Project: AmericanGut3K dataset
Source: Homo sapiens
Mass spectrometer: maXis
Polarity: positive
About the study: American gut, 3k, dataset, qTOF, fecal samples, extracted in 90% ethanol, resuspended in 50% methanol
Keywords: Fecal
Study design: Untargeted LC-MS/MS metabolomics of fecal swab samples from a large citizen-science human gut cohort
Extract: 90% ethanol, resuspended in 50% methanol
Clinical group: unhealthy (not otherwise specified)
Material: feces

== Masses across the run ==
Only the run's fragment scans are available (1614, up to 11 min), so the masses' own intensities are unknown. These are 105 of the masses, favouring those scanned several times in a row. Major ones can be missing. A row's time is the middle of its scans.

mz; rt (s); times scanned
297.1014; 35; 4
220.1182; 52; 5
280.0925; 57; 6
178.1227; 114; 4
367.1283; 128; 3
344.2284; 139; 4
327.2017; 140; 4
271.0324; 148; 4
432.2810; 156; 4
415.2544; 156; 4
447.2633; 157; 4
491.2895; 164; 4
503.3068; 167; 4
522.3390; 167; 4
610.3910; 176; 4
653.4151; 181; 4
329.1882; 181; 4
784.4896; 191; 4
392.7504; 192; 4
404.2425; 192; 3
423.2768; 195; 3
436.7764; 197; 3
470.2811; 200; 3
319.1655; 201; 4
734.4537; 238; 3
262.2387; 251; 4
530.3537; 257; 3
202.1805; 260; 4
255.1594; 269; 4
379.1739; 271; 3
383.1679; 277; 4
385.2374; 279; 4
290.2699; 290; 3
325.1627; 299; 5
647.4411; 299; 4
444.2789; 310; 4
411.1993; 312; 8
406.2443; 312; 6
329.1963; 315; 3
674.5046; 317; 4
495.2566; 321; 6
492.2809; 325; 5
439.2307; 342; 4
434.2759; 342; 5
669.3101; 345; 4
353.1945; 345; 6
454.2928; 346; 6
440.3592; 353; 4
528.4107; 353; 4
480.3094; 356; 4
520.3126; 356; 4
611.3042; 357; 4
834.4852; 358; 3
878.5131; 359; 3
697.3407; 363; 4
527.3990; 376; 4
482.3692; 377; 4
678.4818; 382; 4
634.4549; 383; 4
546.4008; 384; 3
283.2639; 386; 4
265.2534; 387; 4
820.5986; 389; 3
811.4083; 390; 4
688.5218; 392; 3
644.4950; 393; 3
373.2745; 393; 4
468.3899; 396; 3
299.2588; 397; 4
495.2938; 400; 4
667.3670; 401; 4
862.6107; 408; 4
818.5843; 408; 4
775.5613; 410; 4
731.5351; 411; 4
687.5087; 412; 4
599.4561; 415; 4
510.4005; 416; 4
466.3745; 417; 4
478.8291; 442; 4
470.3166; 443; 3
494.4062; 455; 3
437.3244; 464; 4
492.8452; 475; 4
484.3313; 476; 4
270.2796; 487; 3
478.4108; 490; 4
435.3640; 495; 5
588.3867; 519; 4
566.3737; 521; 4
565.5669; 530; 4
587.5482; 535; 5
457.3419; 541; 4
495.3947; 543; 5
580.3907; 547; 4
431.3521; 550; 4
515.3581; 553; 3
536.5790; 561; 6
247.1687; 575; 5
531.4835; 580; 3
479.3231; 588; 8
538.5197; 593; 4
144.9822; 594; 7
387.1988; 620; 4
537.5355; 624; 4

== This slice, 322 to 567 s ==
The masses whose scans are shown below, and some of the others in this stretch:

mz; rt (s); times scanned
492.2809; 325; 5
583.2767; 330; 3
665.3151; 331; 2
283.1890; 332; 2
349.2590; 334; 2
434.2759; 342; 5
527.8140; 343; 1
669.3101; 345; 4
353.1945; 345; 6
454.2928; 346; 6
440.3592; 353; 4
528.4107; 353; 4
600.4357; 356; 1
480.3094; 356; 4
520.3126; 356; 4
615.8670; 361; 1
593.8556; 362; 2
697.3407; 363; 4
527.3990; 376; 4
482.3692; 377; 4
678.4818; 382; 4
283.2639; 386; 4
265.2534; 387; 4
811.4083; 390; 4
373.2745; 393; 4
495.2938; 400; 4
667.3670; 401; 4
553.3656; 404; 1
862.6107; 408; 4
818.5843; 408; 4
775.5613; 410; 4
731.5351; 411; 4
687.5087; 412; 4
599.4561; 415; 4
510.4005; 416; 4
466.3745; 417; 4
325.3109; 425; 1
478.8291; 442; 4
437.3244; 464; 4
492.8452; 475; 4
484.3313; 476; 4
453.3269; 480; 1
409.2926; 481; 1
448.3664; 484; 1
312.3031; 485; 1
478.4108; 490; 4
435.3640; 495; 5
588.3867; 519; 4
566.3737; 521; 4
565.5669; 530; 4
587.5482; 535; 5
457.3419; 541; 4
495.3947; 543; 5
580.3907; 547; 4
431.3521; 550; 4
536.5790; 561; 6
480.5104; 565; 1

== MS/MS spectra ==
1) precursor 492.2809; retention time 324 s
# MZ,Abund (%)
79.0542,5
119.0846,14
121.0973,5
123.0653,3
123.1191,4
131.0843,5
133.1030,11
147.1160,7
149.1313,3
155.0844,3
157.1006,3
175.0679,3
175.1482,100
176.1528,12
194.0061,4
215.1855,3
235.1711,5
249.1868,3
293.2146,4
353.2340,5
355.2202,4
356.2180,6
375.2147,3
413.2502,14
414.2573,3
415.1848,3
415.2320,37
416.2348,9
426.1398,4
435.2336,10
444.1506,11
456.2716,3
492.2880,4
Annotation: C23H42NO10+; most likely C23H38O10 as [M+NH4]+. No structure assigned. Confidence 0.82. Likely class: Carboxylic acids and derivatives.
Candidates for C23H38O10 [M+NH4]+, with the chance of each: (4,6,7,9-tetraacetyloxy-5-propyldecan-2-yl) acetate, CCCC(C(CC(C)OC(C)=O)OC(C)=O)C(OC(C)=O)C(CC(C)OC(C)=O)OC(C)=O 9%; CCCC(CC(CC(CC(CC(C)OC(C)=O)OC(C)=O)OC(C)=O)OC(C)=O)OC(C)=O (in silico) 5%; not listed 86%
Peak assignments: m/z 79.0542 C6H7+; m/z 119.0846 C9H11+; m/z 131.0843 C10H11+; m/z 147.1160 C11H15+; m/z 175.1482 C13H19+; m/z 413.2502 C22H37O7+ (loss of CH5NO3); m/z 415.2320 C21H35O8+ (loss of C2H7NO2)

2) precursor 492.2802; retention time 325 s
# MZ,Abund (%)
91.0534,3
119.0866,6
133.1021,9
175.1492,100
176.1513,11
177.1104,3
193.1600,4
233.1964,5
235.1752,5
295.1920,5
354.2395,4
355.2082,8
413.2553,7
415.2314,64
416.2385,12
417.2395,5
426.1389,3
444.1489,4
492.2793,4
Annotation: The ion is C23H42NO10+. This scan alone may not settle the call.

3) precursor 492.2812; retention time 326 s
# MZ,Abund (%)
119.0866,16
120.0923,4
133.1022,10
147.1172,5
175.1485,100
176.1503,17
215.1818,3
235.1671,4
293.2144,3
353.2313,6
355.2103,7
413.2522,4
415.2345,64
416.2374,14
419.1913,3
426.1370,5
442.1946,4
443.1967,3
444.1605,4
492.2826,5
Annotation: C23H42NO10+; most likely C23H38O10 as [M+NH4]+. No structure assigned. Confidence 0.85.
Candidates for C23H38O10 [M+NH4]+, with the chance of each: (4,6,7,9-tetraacetyloxy-5-propyldecan-2-yl) acetate, CCCC(C(CC(C)OC(C)=O)OC(C)=O)C(OC(C)=O)C(CC(C)OC(C)=O)OC(C)=O 9%; CCCC(CC(CC(CC(CC(C)OC(C)=O)OC(C)=O)OC(C)=O)OC(C)=O)OC(C)=O (in silico) 5%; not listed 86%
Peak assignments: m/z 147.1172 C11H15+; m/z 175.1485 C13H19+; m/z 353.2313 C20H33O5+; m/z 355.2103 C19H31O6+; m/z 415.2345 C21H35O8+ (loss of C2H7NO2); m/z 492.2826 C23H42NO10+ (precursor)

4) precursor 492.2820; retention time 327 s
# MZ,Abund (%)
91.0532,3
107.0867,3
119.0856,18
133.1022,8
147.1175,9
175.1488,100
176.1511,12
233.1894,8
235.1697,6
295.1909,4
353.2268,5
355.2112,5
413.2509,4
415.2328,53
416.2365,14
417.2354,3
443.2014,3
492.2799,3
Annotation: C23H42NO10+; most likely C23H38O10 as [M+NH4]+. No structure assigned. Confidence 0.85. Likely class: Carboxylic acids and derivatives.
Candidates for C23H38O10 [M+NH4]+, with the chance of each: (4,6,7,9-tetraacetyloxy-5-propyldecan-2-yl) acetate, CCCC(C(CC(C)OC(C)=O)OC(C)=O)C(OC(C)=O)C(CC(C)OC(C)=O)OC(C)=O 9%; CCCC(CC(CC(CC(CC(C)OC(C)=O)OC(C)=O)OC(C)=O)OC(C)=O)OC(C)=O (in silico) 5%; not listed 86%
Peak assignments: m/z 119.0856 C9H11+; m/z 147.1175 C11H15+; m/z 175.1488 C13H19+; m/z 233.1894 C16H25O+; m/z 235.1697 C15H23O2+; m/z 295.1909 C17H27O4+; m/z 355.2112 C19H31O6+; m/z 413.2509 C22H37O7+ (loss of CH5NO3); m/z 415.2328 C21H35O8+ (loss of C2H7NO2); m/z 492.2799 C23H42NO10+ (precursor)

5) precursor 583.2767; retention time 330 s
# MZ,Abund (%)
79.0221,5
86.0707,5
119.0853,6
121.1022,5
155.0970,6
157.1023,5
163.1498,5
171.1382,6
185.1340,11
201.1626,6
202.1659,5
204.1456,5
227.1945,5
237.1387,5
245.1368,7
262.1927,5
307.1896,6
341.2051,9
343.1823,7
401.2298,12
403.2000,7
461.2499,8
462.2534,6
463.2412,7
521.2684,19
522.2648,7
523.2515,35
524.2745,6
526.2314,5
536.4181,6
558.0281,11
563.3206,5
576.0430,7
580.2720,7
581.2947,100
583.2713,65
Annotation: Best ion formula, uncertain: C29H43O12+. This scan alone may not settle the call.

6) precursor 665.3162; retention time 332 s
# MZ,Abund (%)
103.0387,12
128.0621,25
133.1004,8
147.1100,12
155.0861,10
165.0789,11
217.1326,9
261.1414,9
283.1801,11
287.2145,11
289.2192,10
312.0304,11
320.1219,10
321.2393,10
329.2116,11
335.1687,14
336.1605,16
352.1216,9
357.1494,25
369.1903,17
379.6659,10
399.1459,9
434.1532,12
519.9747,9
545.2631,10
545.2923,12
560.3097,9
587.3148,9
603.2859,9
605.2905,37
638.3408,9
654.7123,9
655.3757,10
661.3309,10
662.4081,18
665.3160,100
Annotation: Best ion formula, uncertain: C32H50NaO13+. This scan alone may not settle the call. Confidence 0.81.
Peak assignments: m/z 103.0387 C4H7O3+; m/z 128.0621 C10H8+•; m/z 155.0861 C12H11+; m/z 320.1219 C15H21NaO6+•; m/z 321.2393 C18H34NaO3+; m/z 329.2116 C21H29O3+; m/z 369.1903 C19H29O7+; m/z 399.1459 C13H28NaO12+; m/z 434.1532 C20H27NaO9+•; m/z 587.3148 C31H48NaO9+ (loss of CH2O4); m/z 605.2905 C30H46NaO11+ (loss of C2H4O2); m/z 665.3160 C32H50NaO13+ (precursor)

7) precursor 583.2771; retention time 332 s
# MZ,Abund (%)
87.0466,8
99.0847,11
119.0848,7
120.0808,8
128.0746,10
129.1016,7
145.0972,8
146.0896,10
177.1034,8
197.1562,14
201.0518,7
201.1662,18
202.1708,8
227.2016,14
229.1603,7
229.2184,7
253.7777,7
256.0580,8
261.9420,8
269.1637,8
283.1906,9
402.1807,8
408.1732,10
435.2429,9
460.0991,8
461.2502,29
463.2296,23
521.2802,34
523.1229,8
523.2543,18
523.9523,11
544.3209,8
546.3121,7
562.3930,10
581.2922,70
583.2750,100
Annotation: Mass differences fit C2H4O2 to 523.2543. By mass alone: 120.0808 C8H10N+, 119.0848 C9H11+.

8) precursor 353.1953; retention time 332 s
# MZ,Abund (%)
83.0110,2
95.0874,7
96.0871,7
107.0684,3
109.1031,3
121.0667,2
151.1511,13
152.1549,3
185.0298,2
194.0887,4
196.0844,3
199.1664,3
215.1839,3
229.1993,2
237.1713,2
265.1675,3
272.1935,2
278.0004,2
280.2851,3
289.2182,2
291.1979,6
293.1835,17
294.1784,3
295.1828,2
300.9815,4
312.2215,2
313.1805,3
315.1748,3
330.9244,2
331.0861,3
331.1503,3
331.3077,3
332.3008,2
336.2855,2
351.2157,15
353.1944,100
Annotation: The ion is C17H30NaO6+. This scan alone may not settle the call.

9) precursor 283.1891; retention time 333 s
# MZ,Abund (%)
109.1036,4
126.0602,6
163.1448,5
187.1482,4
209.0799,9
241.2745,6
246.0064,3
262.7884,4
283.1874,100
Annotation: Best ion formula, uncertain: C14H28NaO4+. This scan alone may not settle the call.

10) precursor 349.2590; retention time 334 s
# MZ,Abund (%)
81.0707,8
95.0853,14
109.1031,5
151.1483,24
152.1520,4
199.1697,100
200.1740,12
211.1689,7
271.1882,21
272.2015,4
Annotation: [M+H]+ of C18H36O6, probably 2-[2-[2-(2-hydroxyethoxy)ethoxy]ethoxy]ethyl decanoate, CCCCCCCCCC(=O)OCCOCCOCCOCCO. Confidence 0.71. Likely class: Fatty Acyls.
Candidates for C18H36O6 [M+H]+, with the chance of each: 2-[2-[2-(2-hydroxyethoxy)ethoxy]ethoxy]ethyl decanoate, CCCCCCCCCC(=O)OCCOCCOCCOCCO 71%; not listed 29%
Peak assignments: m/z 81.0707 C6H9+; m/z 95.0853 C7H11+; m/z 151.1483 C11H19+; m/z 199.1697 C12H23O2+ (piece *CCOC(=O)CCCCCCCCC); m/z 271.1882 C15H27O4+

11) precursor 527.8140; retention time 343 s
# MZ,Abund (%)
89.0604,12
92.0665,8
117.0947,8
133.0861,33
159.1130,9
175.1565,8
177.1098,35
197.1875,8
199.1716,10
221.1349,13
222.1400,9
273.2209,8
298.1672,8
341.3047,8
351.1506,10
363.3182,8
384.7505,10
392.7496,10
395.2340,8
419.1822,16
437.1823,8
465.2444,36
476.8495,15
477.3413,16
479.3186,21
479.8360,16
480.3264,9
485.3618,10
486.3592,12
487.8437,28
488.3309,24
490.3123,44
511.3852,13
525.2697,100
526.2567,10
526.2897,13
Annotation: By mass alone: 89.0604 C4H9O2+.

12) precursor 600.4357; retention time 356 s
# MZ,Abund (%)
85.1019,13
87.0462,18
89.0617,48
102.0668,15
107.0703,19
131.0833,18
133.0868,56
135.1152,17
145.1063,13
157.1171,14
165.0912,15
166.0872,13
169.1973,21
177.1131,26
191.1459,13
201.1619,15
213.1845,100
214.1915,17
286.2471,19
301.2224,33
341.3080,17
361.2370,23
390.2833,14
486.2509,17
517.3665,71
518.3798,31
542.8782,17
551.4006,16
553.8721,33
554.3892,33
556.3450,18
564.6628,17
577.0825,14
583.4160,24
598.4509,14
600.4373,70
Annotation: By mass alone: 107.0703 C4H11O3+, 85.1019 C6H13+.

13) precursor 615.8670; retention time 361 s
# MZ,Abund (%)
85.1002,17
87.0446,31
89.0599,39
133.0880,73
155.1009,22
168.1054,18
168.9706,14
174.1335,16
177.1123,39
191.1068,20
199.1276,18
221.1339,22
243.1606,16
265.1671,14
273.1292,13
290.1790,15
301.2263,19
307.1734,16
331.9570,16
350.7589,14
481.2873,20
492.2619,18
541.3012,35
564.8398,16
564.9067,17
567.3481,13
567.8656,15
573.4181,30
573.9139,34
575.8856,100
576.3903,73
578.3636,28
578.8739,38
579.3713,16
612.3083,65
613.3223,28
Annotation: By mass alone: 174.1335 C6H16N5O+, 89.0599 C4H9O2+, 87.0446 C4H7O2+, 85.1002 C6H13+. Commonly read as 89.0599 (polyethylene glycol unit), though other structures fit.

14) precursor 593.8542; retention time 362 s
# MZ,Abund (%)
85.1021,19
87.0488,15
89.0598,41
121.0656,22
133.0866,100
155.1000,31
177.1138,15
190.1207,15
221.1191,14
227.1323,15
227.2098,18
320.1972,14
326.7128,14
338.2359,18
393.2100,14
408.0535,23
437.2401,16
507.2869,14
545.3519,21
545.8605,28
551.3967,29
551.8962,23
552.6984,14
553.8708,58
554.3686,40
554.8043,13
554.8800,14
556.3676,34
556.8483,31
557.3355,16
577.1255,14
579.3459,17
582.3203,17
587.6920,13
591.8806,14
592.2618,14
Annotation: By mass alone: 89.0598 C4H9O2+. Commonly read as 89.0598 (polyethylene glycol unit), though other structures fit.

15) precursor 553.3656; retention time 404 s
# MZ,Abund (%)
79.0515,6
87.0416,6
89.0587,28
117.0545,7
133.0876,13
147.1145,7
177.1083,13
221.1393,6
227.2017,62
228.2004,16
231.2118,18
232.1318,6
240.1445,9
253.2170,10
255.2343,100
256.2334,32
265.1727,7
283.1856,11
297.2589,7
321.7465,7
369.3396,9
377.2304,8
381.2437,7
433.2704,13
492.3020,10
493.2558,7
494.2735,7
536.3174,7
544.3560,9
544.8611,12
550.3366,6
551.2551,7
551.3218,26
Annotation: By mass alone: 117.0545 C5H9O3+, 89.0587 C4H9O2+. Commonly read as 89.0587 (polyethylene glycol unit), though other structures fit.

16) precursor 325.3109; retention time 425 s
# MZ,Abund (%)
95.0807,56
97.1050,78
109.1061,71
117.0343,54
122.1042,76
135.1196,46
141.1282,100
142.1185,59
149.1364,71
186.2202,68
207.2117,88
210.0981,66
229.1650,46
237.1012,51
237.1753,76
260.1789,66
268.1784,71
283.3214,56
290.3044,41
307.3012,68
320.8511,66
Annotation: Best ion formula, uncertain: C21H41O2+. Much of the strong signal is not assigned to this ion.

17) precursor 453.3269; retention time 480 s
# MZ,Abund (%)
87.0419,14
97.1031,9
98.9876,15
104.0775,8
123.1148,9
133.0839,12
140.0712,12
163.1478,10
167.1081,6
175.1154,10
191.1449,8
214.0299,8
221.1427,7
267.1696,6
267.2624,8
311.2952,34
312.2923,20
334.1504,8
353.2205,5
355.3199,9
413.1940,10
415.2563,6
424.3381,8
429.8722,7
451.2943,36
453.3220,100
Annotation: By mass alone: 163.1478 C12H19+, 140.0712 C7H10NO2+.

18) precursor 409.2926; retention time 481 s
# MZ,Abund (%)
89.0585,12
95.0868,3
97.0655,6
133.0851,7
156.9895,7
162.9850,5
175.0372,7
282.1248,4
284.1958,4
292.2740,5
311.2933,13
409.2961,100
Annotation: Best ion formula, uncertain: C24H41O5+. This scan alone may not settle the call. Confidence 0.69.
Peak assignments: m/z 97.0655 C6H9O+; m/z 311.2933 C20H39O2+ (loss of C4H2O3); m/z 409.2961 C24H41O5+ (precursor)

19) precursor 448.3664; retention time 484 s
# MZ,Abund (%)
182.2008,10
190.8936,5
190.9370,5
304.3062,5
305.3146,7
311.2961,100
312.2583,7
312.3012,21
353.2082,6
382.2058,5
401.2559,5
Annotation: Best ion formula, uncertain: C24H50NO6+. This ion alone may not settle the call.

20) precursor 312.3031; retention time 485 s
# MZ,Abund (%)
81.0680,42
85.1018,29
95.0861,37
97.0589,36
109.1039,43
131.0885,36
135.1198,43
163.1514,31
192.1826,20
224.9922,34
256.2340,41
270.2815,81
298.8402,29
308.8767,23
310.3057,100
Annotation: By mass alone: 95.0861 C7H11+, 85.1018 C6H13+.

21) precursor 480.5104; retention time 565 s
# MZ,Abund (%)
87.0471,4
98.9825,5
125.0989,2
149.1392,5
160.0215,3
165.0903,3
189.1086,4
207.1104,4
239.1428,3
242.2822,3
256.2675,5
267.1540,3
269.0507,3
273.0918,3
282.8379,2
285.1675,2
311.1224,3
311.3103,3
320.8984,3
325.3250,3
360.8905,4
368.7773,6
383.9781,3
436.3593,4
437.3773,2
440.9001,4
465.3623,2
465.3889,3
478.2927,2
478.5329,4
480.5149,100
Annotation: Best ion formula, uncertain: C32H66NO+. This scan alone may not settle the call.

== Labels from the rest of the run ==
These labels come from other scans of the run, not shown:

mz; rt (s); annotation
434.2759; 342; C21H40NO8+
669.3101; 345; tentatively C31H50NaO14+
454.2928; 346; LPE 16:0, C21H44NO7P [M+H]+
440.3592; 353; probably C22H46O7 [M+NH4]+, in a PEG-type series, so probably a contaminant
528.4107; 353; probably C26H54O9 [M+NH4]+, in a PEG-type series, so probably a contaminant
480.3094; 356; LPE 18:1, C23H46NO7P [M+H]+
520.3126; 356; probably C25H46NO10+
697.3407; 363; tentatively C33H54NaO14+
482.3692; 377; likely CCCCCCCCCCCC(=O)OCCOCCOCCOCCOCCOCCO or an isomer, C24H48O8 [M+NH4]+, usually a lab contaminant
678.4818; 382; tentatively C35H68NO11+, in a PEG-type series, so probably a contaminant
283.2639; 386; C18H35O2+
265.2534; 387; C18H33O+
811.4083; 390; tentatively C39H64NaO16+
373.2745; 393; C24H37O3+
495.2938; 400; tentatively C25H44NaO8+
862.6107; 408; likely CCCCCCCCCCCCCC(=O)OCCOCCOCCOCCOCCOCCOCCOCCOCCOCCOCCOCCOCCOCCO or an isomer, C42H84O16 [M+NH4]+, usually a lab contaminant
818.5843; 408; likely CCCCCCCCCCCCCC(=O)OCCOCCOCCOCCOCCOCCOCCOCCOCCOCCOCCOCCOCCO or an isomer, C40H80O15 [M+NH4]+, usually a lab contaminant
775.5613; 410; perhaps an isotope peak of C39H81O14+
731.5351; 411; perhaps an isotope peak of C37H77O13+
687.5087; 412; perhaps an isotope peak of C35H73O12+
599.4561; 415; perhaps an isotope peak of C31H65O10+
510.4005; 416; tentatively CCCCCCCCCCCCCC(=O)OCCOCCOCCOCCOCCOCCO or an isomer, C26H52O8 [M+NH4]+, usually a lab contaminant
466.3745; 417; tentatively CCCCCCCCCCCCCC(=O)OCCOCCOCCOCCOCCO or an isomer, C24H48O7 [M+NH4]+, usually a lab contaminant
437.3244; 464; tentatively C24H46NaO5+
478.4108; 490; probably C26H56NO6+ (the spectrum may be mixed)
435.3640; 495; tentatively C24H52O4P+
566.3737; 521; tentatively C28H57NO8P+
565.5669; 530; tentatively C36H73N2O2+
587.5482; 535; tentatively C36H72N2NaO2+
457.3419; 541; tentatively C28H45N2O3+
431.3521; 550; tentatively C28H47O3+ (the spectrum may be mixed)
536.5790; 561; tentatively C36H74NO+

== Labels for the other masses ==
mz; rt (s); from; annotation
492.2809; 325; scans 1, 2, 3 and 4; probably C23H38O10 [M+NH4]+
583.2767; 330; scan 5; tentatively C29H43O12+
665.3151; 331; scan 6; tentatively C32H50NaO13+
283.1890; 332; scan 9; tentatively C14H28NaO4+
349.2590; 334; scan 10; likely 2-[2-[2-(2-hydroxyethoxy)ethoxy]ethoxy]ethyl decanoate, C18H36O6 [M+H]+, usually a lab contaminant
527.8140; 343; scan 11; no label
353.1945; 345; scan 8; probably C17H30NaO6+
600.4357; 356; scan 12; no label
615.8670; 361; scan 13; no label
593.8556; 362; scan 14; no label
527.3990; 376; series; probably an ethoxylated polymer, one of a series with steps of C2H4O
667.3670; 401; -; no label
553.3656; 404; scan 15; no label
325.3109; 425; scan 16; tentatively C21H41O2+ (the spectrum may be mixed)
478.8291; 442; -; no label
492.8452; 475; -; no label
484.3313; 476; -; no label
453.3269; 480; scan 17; no label
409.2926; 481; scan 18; tentatively C24H41O5+
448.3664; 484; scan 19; tentatively C24H50NO6+
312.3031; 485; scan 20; no label
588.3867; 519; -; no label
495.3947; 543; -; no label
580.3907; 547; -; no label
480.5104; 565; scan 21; tentatively C32H66NO+